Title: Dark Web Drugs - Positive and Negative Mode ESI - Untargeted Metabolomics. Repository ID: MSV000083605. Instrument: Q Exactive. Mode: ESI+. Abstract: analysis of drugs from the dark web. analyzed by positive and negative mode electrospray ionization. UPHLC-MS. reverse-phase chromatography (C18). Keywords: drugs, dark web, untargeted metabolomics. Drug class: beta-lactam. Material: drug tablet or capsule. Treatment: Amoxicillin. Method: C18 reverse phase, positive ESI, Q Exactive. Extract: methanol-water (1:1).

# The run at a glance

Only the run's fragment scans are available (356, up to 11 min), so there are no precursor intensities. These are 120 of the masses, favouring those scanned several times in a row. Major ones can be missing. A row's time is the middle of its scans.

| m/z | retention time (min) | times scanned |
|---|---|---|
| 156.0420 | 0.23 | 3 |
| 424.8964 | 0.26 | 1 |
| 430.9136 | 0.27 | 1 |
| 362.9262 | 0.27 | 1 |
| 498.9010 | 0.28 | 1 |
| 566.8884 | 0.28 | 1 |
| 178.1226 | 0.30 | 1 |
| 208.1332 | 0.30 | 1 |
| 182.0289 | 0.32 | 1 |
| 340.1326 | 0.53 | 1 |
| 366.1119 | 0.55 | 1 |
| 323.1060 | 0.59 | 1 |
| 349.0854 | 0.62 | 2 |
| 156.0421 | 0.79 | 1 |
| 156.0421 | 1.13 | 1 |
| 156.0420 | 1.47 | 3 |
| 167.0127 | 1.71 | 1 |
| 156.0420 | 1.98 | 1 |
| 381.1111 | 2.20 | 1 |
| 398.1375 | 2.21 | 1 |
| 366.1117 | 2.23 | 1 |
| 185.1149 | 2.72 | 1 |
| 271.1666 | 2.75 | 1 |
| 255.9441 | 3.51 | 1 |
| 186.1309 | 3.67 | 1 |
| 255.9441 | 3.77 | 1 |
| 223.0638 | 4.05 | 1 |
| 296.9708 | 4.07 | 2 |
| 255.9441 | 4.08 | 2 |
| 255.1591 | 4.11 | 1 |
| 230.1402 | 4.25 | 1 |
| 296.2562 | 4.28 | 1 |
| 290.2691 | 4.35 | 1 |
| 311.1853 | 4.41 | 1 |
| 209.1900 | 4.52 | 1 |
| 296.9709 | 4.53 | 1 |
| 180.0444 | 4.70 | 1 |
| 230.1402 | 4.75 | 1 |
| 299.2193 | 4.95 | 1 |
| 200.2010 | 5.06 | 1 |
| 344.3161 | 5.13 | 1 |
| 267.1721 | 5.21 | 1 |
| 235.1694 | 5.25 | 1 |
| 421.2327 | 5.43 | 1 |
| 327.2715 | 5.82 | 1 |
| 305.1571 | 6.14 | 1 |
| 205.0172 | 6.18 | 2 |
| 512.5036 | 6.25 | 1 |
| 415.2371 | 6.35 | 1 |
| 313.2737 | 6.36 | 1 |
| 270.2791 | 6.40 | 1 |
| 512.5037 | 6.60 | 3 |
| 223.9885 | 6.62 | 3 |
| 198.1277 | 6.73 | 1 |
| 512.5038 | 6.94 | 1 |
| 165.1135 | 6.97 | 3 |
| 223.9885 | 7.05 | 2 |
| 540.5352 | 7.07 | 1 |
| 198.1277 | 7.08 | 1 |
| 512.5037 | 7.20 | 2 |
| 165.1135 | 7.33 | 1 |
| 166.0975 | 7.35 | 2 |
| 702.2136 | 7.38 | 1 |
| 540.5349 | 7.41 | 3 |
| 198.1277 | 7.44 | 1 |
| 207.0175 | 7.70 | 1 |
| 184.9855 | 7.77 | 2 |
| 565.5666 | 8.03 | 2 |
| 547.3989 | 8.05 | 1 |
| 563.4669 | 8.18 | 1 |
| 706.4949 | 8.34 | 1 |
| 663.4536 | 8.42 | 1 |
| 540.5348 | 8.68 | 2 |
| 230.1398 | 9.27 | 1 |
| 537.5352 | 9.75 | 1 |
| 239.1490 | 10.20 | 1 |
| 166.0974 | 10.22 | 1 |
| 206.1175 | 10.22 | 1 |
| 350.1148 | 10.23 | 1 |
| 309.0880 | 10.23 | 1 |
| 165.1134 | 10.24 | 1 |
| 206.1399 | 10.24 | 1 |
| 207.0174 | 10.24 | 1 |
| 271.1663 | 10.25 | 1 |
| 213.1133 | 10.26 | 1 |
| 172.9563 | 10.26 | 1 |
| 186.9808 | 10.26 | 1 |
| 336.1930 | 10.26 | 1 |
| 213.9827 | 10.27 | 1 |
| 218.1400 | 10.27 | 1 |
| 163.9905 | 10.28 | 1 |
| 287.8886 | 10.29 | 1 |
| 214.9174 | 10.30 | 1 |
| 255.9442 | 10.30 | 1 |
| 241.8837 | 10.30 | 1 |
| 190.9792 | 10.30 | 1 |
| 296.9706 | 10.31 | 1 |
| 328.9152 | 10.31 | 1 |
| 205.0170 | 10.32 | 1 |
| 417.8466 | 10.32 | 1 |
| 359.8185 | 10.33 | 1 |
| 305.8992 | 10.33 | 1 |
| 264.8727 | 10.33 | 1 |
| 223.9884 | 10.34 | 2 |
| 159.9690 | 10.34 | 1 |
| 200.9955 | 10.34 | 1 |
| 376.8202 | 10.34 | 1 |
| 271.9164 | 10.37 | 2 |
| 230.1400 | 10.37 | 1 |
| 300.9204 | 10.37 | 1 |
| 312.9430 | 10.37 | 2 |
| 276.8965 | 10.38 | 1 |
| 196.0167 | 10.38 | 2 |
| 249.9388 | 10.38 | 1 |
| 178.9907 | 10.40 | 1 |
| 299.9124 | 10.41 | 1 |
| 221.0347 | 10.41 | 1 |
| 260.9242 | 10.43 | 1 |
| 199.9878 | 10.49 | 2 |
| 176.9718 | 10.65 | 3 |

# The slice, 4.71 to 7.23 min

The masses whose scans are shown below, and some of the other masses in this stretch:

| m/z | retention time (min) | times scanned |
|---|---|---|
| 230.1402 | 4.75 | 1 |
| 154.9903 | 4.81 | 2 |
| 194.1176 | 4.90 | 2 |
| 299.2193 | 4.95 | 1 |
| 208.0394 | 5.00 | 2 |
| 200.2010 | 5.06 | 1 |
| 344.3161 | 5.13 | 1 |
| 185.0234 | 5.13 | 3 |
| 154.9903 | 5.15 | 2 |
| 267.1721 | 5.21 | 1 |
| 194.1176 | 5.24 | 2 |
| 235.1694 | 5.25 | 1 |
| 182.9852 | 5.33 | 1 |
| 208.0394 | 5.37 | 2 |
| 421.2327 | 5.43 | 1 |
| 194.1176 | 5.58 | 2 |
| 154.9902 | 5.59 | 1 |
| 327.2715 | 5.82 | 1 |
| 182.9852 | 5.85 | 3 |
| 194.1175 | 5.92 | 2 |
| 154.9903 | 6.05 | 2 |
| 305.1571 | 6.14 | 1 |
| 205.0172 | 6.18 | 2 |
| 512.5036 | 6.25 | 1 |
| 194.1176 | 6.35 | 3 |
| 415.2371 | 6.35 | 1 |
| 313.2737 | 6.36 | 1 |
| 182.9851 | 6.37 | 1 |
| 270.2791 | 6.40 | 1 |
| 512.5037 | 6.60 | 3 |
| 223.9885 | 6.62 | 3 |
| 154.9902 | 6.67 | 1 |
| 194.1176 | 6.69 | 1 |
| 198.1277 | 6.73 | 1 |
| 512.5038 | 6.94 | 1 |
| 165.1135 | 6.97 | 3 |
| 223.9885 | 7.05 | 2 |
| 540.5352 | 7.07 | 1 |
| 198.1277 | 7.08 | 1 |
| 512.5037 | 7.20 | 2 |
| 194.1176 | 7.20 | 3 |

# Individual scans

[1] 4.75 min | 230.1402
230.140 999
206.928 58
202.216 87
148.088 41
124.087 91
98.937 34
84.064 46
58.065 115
Tentative composition C12H16N5+. This scan alone may not settle the call. (p = 0.80).
Peak assignments:
- m/z 58.065 C3H8N+ (loss of C9H8N4)
- m/z 124.087 C6H10N3+ (loss of C6H6N2)
- m/z 148.088 C8H10N3+ (loss of C4H6N2)
- m/z 230.140 C12H16N5+ precursor

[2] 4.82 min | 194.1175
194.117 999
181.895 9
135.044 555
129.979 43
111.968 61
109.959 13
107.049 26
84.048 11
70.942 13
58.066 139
Tentatively (4-carboxyphenyl)methyl-trimethylazanium, C[N+](C)(C)Cc1ccc(C(=O)O)cc1 (C11H16NO2, [M]+). (p = 0.58).
Peak assignments:
- m/z 58.066 C3H8N+ (loss of C8H8O2)
- m/z 107.049 C7H7O+ (loss of C4H9NO)
- m/z 135.044 C8H7O2+ (loss of C3H9N)
- m/z 194.117 C11H16NO2+ precursor
Chance of each structure for C11H16NO2 [M]+:
- 0.58 (4-carboxyphenyl)methyl-trimethylazanium, C[N+](C)(C)Cc1ccc(C(=O)O)cc1
- 0.06 (3-carboxyphenyl)methyl-trimethylazanium, C[N+](C)(C)Cc1cccc(C(=O)O)c1
- 0.36 something else

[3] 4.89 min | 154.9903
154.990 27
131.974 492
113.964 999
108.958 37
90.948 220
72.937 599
Reads as inorganic or metal-containing ion. (p = 0.80)

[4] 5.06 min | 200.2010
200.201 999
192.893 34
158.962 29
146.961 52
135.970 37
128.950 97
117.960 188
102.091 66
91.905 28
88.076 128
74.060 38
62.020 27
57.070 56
Composition C12H26NO+; not identified further.

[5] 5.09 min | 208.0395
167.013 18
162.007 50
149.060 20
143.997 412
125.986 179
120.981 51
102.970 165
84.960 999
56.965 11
Reads as calcium adduct ion (CaC7H10N3O2+). (p = 0.80)

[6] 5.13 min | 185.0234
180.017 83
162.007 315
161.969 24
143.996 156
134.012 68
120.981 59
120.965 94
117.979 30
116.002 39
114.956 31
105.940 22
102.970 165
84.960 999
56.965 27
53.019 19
Reads as calcium adduct ion (CaC5H9N2O3+). (p = 0.93)

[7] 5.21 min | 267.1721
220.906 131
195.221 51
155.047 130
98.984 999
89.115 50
Tentatively Tributyl phosphate, CCCCOP(=O)(OCCCC)OCCCC (C12H27O4P, [M+H]+). (p = 0.63). Class: Organic phosphoric acids and derivatives.
Peak assignments:
- m/z 98.984 H4O4P+ (loss of C12H24)
- m/z 155.047 C4H12O4P+ (loss of C8H16)
Chance of each structure for C12H27O4P [M+H]+:
- 0.63 Tributyl phosphate, CCCCOP(=O)(OCCCC)OCCCC
- 0.04 Triisobutyl phosphate, CC(C)COP(=O)(OCC(C)C)OCC(C)C
- 0.33 something else

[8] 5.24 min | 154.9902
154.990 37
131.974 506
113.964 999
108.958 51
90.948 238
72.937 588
Reads as inorganic or metal-containing ion. (p = 0.80)

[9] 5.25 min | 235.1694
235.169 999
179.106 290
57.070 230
[M+H]+ of C15H22O2, probably 3,5-Ditert-butyl-4-hydroxybenzaldehyde, CC(C)(C)c1cc(C=O)cc(C(C)(C)C)c1O. (p = 0.88).
Peak assignments:
- m/z 57.070 C4H9+ (*C(C)(C)C)
- m/z 179.106 C11H15O2+ (*c1cc(C=O)cc(C(C)(C)C)c1O)
- m/z 235.169 C15H23O2+ precursor
Chance of each structure for C15H22O2 [M+H]+:
- 0.88 3,5-Ditert-butyl-4-hydroxybenzaldehyde, CC(C)(C)c1cc(C=O)cc(C(C)(C)C)c1O
- 0.06 3,5-Di-tert-butylsalicylaldehyde, CC(C)(C)c1cc(C=O)c(O)c(C(C)(C)C)c1
- 0.06 something else

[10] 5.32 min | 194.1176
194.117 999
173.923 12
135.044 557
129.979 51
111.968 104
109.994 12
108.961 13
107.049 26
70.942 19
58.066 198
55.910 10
Tentatively (4-carboxyphenyl)methyl-trimethylazanium, C[N+](C)(C)Cc1ccc(C(=O)O)cc1 (C11H16NO2, [M]+). (p = 0.58).
Peak assignments:
- m/z 58.066 C3H8N+ (loss of C8H8O2)
- m/z 107.049 C7H7O+ (loss of C4H9NO)
- m/z 135.044 C8H7O2+ (loss of C3H9N)
- m/z 194.117 C11H16NO2+ precursor
Chance of each structure for C11H16NO2 [M]+:
- 0.58 (4-carboxyphenyl)methyl-trimethylazanium, C[N+](C)(C)Cc1ccc(C(=O)O)cc1
- 0.06 (3-carboxyphenyl)methyl-trimethylazanium, C[N+](C)(C)Cc1cccc(C(=O)O)c1
- 0.36 something else

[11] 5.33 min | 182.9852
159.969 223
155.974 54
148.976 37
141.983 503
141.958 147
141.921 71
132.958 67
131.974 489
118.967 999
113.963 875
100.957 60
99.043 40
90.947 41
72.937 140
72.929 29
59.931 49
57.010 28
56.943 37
Reads as inorganic or metal-containing ion. (p = 0.80)

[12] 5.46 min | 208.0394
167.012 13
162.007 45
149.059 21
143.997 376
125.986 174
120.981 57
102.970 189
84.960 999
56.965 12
Reads as calcium adduct ion (CaC7H10N3O2+). (p = 0.80)

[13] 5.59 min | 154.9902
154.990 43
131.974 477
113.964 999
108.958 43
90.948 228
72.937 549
Reads as inorganic or metal-containing ion. (p = 0.80)

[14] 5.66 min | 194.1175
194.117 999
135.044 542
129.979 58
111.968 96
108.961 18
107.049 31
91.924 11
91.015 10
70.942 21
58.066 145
Tentatively (4-carboxyphenyl)methyl-trimethylazanium, C[N+](C)(C)Cc1ccc(C(=O)O)cc1 (C11H16NO2, [M]+). (p = 0.58).
Peak assignments:
- m/z 58.066 C3H8N+ (loss of C8H8O2)
- m/z 107.049 C7H7O+ (loss of C4H9NO)
- m/z 135.044 C8H7O2+ (loss of C3H9N)
- m/z 194.117 C11H16NO2+ precursor
Chance of each structure for C11H16NO2 [M]+:
- 0.58 (4-carboxyphenyl)methyl-trimethylazanium, C[N+](C)(C)Cc1ccc(C(=O)O)cc1
- 0.06 (3-carboxyphenyl)methyl-trimethylazanium, C[N+](C)(C)Cc1cccc(C(=O)O)c1
- 0.36 something else

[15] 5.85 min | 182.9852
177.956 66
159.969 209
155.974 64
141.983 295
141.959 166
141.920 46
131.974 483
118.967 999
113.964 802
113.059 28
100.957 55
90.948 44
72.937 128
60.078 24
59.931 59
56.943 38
Reads as inorganic or metal-containing ion. (p = 0.80)

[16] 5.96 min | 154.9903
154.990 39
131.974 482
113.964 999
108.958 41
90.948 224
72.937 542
Reads as inorganic or metal-containing ion. (p = 0.80)

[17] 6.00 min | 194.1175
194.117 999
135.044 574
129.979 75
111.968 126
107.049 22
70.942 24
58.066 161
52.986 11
Tentatively (4-carboxyphenyl)methyl-trimethylazanium, C[N+](C)(C)Cc1ccc(C(=O)O)cc1 (C11H16NO2, [M]+). (p = 0.58).
Peak assignments:
- m/z 58.066 C3H8N+ (loss of C8H8O2)
- m/z 135.044 C8H7O2+ (loss of C3H9N)
- m/z 194.117 C11H16NO2+ precursor
Chance of each structure for C11H16NO2 [M]+:
- 0.58 (4-carboxyphenyl)methyl-trimethylazanium, C[N+](C)(C)Cc1ccc(C(=O)O)cc1
- 0.06 (3-carboxyphenyl)methyl-trimethylazanium, C[N+](C)(C)Cc1cccc(C(=O)O)c1
- 0.36 something else

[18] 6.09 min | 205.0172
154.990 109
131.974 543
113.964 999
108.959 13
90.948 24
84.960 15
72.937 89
Reads as inorganic or metal-containing ion. (p = 0.80)

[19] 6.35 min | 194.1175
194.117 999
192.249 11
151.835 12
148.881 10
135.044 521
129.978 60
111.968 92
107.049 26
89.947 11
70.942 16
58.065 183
Tentatively (4-carboxyphenyl)methyl-trimethylazanium, C[N+](C)(C)Cc1ccc(C(=O)O)cc1 (C11H16NO2, [M]+). (p = 0.58).
Peak assignments:
- m/z 58.065 C3H8N+ (loss of C8H8O2)
- m/z 107.049 C7H7O+ (loss of C4H9NO)
- m/z 135.044 C8H7O2+ (loss of C3H9N)
- m/z 194.117 C11H16NO2+ precursor
Chance of each structure for C11H16NO2 [M]+:
- 0.58 (4-carboxyphenyl)methyl-trimethylazanium, C[N+](C)(C)Cc1ccc(C(=O)O)cc1
- 0.06 (3-carboxyphenyl)methyl-trimethylazanium, C[N+](C)(C)Cc1cccc(C(=O)O)c1
- 0.36 something else

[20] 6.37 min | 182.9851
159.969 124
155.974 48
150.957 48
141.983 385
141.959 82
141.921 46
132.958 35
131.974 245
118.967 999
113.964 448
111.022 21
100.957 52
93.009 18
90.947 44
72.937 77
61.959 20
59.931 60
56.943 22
Reads as inorganic or metal-containing ion. (p = 0.80)

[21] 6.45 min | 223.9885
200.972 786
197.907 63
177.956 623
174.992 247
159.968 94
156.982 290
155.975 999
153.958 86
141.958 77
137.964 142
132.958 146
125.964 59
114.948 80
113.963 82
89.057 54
Reads as inorganic or metal-containing ion. (p = 0.80)

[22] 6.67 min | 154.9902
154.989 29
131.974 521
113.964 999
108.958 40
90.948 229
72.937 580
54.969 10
Reads as inorganic or metal-containing ion. (p = 0.80)

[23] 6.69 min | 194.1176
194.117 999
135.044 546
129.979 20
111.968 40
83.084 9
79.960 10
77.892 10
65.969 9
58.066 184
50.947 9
Tentatively (4-carboxyphenyl)methyl-trimethylazanium, C[N+](C)(C)Cc1ccc(C(=O)O)cc1 (C11H16NO2, [M]+). (p = 0.58).
Peak assignments:
- m/z 58.066 C3H8N+ (loss of C8H8O2)
- m/z 135.044 C8H7O2+ (loss of C3H9N)
- m/z 194.117 C11H16NO2+ precursor
Chance of each structure for C11H16NO2 [M]+:
- 0.58 (4-carboxyphenyl)methyl-trimethylazanium, C[N+](C)(C)Cc1ccc(C(=O)O)cc1
- 0.06 (3-carboxyphenyl)methyl-trimethylazanium, C[N+](C)(C)Cc1cccc(C(=O)O)c1
- 0.36 something else

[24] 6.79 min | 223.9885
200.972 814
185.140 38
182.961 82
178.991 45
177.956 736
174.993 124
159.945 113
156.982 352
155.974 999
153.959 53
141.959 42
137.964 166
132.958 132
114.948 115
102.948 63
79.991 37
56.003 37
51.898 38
Reads as inorganic or metal-containing ion. (p = 0.80)

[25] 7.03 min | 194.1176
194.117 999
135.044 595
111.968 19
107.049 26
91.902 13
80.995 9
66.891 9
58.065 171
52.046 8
Tentatively (4-carboxyphenyl)methyl-trimethylazanium, C[N+](C)(C)Cc1ccc(C(=O)O)cc1 (C11H16NO2, [M]+). (p = 0.58).
Peak assignments:
- m/z 58.065 C3H8N+ (loss of C8H8O2)
- m/z 107.049 C7H7O+ (loss of C4H9NO)
- m/z 135.044 C8H7O2+ (loss of C3H9N)
- m/z 194.117 C11H16NO2+ precursor
Chance of each structure for C11H16NO2 [M]+:
- 0.58 (4-carboxyphenyl)methyl-trimethylazanium, C[N+](C)(C)Cc1ccc(C(=O)O)cc1
- 0.06 (3-carboxyphenyl)methyl-trimethylazanium, C[N+](C)(C)Cc1cccc(C(=O)O)c1
- 0.36 something else

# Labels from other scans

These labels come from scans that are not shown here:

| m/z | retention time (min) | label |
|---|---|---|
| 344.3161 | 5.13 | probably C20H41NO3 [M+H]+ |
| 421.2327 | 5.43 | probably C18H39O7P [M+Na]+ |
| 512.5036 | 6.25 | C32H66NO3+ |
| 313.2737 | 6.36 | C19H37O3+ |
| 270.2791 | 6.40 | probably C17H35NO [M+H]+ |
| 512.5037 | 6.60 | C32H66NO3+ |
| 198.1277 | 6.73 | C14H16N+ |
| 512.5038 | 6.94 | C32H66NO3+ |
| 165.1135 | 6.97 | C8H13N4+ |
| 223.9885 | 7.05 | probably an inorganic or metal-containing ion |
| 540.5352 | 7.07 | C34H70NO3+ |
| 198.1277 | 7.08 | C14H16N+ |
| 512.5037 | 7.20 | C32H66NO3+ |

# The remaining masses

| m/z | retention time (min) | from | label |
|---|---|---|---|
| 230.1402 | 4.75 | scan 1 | tentatively C12H16N5+ |
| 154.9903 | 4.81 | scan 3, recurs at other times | probably an inorganic or metal-containing ion (perhaps background, or a peak's tail) |
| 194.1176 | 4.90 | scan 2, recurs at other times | tentatively (4-carboxyphenyl)methyl-trimethylazanium, C11H16NO2 [M]+, usually a lab contaminant (perhaps background, or a peak's tail) |
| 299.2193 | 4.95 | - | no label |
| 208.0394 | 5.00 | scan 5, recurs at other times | probably a calcium adduct ion (perhaps background, or a peak's tail) |
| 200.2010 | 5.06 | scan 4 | probably C12H26NO+ |
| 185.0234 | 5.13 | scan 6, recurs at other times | probably a calcium adduct ion (perhaps background, or a peak's tail) |
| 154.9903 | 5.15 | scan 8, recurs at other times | probably an inorganic or metal-containing ion (perhaps background, or a peak's tail) |
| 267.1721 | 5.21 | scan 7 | tentatively Tributyl phosphate, C12H27O4P [M+H]+, usually a lab contaminant |
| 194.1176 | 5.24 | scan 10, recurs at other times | tentatively (4-carboxyphenyl)methyl-trimethylazanium, C11H16NO2 [M]+, usually a lab contaminant (perhaps background, or a peak's tail) |
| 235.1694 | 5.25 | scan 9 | likely 3,5-Ditert-butyl-4-hydroxybenzaldehyde, C15H22O2 [M+H]+, usually a lab contaminant |
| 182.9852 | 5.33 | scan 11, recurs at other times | probably an inorganic or metal-containing ion (perhaps background, or a peak's tail) |
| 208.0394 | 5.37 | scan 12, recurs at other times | probably a calcium adduct ion (perhaps background, or a peak's tail) |
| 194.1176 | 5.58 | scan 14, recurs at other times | tentatively (4-carboxyphenyl)methyl-trimethylazanium, C11H16NO2 [M]+, usually a lab contaminant (perhaps background, or a peak's tail) |
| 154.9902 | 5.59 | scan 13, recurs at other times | probably an inorganic or metal-containing ion (perhaps background, or a peak's tail) |
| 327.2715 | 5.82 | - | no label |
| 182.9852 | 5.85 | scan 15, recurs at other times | probably an inorganic or metal-containing ion (perhaps background, or a peak's tail) |
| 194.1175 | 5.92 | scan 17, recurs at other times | tentatively (4-carboxyphenyl)methyl-trimethylazanium, C11H16NO2 [M]+, usually a lab contaminant (perhaps background, or a peak's tail) |
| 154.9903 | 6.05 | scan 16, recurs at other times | probably an inorganic or metal-containing ion (perhaps background, or a peak's tail) |
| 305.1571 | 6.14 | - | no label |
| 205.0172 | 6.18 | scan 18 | probably an inorganic or metal-containing ion |
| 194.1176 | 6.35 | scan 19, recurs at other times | tentatively (4-carboxyphenyl)methyl-trimethylazanium, C11H16NO2 [M]+, usually a lab contaminant (perhaps background, or a peak's tail) |
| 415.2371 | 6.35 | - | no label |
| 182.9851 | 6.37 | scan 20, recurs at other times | probably an inorganic or metal-containing ion (perhaps background, or a peak's tail) |
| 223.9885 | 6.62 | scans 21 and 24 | probably an inorganic or metal-containing ion |
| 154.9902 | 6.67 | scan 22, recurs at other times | probably an inorganic or metal-containing ion (perhaps background, or a peak's tail) |
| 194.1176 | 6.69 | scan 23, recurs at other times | tentatively (4-carboxyphenyl)methyl-trimethylazanium, C11H16NO2 [M]+, usually a lab contaminant (perhaps background, or a peak's tail) |
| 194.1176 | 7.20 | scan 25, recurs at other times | tentatively (4-carboxyphenyl)methyl-trimethylazanium, C11H16NO2 [M]+, usually a lab contaminant (perhaps background, or a peak's tail) |